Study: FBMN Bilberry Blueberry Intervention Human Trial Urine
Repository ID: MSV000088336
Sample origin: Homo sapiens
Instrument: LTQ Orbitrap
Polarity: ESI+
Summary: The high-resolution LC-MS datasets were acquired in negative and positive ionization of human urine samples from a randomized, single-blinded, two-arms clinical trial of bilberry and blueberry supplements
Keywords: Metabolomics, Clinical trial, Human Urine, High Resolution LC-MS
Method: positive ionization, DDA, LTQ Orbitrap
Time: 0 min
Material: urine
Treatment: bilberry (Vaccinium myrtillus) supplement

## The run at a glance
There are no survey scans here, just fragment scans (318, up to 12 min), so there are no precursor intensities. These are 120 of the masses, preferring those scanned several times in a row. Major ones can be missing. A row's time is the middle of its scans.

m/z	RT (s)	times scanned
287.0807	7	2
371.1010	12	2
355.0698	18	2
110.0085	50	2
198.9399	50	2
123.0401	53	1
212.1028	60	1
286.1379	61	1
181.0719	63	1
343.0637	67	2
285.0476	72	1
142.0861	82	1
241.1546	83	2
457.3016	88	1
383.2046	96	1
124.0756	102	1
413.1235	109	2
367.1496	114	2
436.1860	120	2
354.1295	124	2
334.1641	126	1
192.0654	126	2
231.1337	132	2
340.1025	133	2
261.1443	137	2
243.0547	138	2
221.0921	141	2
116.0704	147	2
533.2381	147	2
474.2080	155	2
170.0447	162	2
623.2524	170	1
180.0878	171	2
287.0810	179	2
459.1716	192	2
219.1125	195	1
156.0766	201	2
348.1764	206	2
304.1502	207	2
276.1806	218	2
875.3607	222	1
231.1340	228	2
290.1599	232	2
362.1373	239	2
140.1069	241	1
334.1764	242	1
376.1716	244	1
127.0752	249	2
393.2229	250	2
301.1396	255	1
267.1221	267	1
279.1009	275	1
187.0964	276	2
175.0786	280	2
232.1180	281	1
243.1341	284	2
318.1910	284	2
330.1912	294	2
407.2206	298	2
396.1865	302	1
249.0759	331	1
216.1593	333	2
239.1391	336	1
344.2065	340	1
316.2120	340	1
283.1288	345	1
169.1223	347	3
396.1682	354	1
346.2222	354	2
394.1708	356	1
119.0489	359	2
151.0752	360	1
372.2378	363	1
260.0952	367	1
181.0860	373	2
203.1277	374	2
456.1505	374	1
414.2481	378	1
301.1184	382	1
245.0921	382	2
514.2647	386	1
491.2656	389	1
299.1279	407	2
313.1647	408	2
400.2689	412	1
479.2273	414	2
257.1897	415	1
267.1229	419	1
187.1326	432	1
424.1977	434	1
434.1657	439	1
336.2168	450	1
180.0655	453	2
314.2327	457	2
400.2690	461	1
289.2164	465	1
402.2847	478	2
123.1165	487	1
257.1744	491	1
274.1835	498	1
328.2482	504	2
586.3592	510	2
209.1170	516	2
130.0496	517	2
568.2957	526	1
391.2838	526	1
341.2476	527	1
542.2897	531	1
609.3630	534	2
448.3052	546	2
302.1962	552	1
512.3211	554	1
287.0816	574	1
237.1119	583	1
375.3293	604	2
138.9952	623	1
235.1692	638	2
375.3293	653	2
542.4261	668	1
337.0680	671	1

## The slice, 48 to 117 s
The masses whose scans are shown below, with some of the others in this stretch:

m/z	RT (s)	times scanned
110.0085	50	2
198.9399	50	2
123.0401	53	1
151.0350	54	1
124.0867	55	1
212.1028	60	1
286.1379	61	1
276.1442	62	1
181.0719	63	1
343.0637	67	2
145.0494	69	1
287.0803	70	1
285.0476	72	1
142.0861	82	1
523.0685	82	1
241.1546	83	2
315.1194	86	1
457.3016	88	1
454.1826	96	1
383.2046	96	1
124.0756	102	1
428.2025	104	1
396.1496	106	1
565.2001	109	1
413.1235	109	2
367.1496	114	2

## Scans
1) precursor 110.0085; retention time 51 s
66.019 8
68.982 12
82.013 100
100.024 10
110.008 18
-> Likely magnesium adduct ion: MgC3H4NO2+. (p = 0.71)

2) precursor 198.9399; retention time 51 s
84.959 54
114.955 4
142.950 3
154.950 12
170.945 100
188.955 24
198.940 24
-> Reads as inorganic or metal-containing ion. (p = 0.80)

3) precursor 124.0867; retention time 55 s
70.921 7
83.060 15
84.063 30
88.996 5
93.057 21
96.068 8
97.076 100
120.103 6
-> Ion C6H10N3+, likely [M+H]+ of C6H9N3; structure open. (p = 0.84).
Annotated peaks:
83.060 C4H7N2+ (C2H3N lost)
97.076 C5H9N2+ (HCN lost)

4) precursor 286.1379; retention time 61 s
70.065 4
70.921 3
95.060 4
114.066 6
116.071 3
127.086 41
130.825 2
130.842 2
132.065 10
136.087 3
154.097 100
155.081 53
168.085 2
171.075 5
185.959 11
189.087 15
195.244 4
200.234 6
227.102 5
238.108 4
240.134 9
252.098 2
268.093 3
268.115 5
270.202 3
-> Not annotated.

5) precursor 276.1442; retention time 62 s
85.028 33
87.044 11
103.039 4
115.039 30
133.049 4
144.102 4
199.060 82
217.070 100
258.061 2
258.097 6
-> Tentative composition C12H22NO6+. (p = 0.86). Likely class: Fatty Acyls.
Annotated peaks:
85.028 C4H5O2+
87.044 C4H7O2+
103.039 C4H7O3+
115.039 C5H7O3+
133.049 C5H9O4+
144.102 C7H14NO2+
199.060 C9H11O5+
217.070 C9H13O6+ (C3H9N lost)

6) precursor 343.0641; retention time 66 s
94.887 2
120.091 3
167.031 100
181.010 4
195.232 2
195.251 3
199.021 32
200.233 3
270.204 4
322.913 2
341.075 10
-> Tentative composition C12H16NaO10+. This scan alone may not settle the call. (p = 0.71).
Annotated peaks:
167.031 C6H8NaO4+
199.021 C6H8NaO6+

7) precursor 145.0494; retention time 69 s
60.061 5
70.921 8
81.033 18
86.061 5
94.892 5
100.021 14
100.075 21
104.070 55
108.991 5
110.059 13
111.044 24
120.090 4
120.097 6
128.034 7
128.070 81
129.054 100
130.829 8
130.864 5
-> The ion is C6H9O4+. Much of the strong signal is not assigned to this ion.

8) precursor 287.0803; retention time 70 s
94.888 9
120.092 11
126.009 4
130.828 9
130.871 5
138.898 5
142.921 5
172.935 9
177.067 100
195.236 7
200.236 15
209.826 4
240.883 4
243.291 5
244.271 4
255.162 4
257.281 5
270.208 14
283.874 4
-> Tentative composition C9H21O6P2+. This scan alone may not settle the call. (p = 0.72).
Candidates for C9H20O6P2 [M+H]+, with the chance of each:
CCC1(COP(C)(=O)OC)COP(C)(=O)OC1 24%
other 76%
Annotated peaks:
120.092 C9H12+•
177.067 C7H14O3P+

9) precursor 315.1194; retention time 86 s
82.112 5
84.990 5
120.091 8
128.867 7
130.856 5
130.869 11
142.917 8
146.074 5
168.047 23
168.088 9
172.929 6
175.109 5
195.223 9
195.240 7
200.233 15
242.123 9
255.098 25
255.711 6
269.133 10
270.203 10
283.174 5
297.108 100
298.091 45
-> Mass differences fit H2O to 297.108, C2H4O2 to 255.098. Ranked ion formulas (unconfirmed): C13H19N2O7+ 0.29.

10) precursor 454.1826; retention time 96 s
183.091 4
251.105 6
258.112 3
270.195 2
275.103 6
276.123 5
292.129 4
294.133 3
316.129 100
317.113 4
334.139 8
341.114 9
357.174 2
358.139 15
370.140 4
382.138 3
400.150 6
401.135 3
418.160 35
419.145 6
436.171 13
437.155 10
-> Ion C20H28N3O9+, likely [M+H]+ of C20H27N3O9; structure open. (p = 0.74).
Annotated peaks:
251.105 C17H15O2+
275.103 C14H15N2O4+
276.123 C15H18NO4+
292.129 C14H18N3O4+
316.129 C16H18N3O4+
334.139 C16H20N3O5+
358.139 C18H20N3O5+
400.150 C20H22N3O6+ (3 H2O lost)
418.160 C20H24N3O7+ (2 H2O lost)
419.145 C20H23N2O8+ (H2O + NH3 lost)
436.171 C20H26N3O8+ (H2O lost)
437.155 C20H25N2O9+ (NH3 lost)

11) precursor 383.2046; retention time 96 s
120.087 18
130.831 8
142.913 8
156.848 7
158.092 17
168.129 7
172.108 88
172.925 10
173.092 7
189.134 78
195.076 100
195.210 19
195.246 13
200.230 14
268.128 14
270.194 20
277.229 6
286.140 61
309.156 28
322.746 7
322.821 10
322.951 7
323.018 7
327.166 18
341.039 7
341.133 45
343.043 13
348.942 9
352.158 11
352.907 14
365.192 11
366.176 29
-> Ranked ion formulas (unconfirmed): C14H32N4O6P+ 0.32; C19H28N4NaO3+ 0.14.

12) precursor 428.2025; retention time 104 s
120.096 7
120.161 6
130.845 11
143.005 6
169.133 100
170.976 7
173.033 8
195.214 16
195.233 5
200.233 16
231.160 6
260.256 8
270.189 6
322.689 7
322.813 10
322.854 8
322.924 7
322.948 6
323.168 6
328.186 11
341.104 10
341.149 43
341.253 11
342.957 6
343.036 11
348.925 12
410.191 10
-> Mass differences fit H2O to 410.191. Ranked ion formulas (unconfirmed): C19H30N3O8+ 0.19.

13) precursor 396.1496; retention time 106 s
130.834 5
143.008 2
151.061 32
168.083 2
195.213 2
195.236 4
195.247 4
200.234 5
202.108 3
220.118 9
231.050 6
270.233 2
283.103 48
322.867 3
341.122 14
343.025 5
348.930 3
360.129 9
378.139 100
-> Mass differences fit H2O to 378.139.

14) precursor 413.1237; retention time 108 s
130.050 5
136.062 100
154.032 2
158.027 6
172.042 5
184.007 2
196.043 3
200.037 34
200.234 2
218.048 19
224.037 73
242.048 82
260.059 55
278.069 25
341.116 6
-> Ion C15H21N6O6S+, likely [M+H]+ of C15H20N6O6S; structure open. (p = 0.98). Likely class: 5'-deoxyribonucleosides.
Candidates for C15H20N6O6S [M+H]+, with the chance of each:
CC(=O)NC(CSCC1OC(n2cnc3c(N)ncnc32)C(O)C1O)C(=O)O (in silico) 19%
other 81%
Annotated peaks:
130.050 C5H8NO3+
136.062 C5H6N5+
158.027 C6H8NO2S+
172.042 C7H10NO2S+
200.037 C8H10NO3S+
218.048 C8H12NO4S+
224.037 C10H10NO3S+
242.048 C10H12NO4S+

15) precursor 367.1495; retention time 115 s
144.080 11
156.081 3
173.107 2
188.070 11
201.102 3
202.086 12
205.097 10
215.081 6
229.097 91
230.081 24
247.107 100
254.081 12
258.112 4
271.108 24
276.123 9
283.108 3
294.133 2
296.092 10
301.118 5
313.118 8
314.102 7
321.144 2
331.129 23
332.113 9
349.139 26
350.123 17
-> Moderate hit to Tryptophan 2-C-mannoside, c1(CC(N)C(=O)O)c(C2OC(CO)C(O)C(O)C2O)[nH]c2ccccc12; C17H22N2O7 as [M+H]+. The formula is firmer than the structure. Belongs to Organoheterocyclic compounds / Indoles and derivatives.
Annotated peaks:
144.080 C10H10N+
205.097 C11H13N2O2+
229.097 C13H13N2O2+
230.081 C13H12NO3+
247.107 C13H15N2O3+
331.129 C17H19N2O5+ (2 H2O lost)
332.113 C17H18NO6+ (H2O + NH3 lost)
349.139 C17H21N2O6+ (H2O lost)
350.123 C17H20NO7+ (NH3 lost)

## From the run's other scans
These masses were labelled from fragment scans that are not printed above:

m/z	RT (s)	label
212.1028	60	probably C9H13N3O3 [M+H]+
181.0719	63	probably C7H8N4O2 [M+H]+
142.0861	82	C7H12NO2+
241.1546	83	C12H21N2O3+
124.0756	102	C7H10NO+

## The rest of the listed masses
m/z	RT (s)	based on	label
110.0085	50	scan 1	probably a magnesium adduct ion
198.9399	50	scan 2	probably an inorganic or metal-containing ion
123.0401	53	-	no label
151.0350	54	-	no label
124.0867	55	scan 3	probably C6H9N3 [M+H]+
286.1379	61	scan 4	no label
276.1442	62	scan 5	tentatively C12H22NO6+
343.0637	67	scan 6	tentatively C12H16NaO10+
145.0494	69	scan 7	probably C6H9O4+ (the spectrum may be mixed)
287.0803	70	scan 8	tentatively C9H21O6P2+
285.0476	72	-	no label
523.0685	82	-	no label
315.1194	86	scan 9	no label
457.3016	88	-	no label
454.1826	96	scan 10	probably C20H27N3O9 [M+H]+
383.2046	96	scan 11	no label
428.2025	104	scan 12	no label
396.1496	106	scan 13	no label
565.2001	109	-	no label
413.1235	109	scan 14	probably C15H20N6O6S [M+H]+
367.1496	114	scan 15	tentatively Tryptophan 2-C-mannoside or an isomer, C17H22N2O7 [M+H]+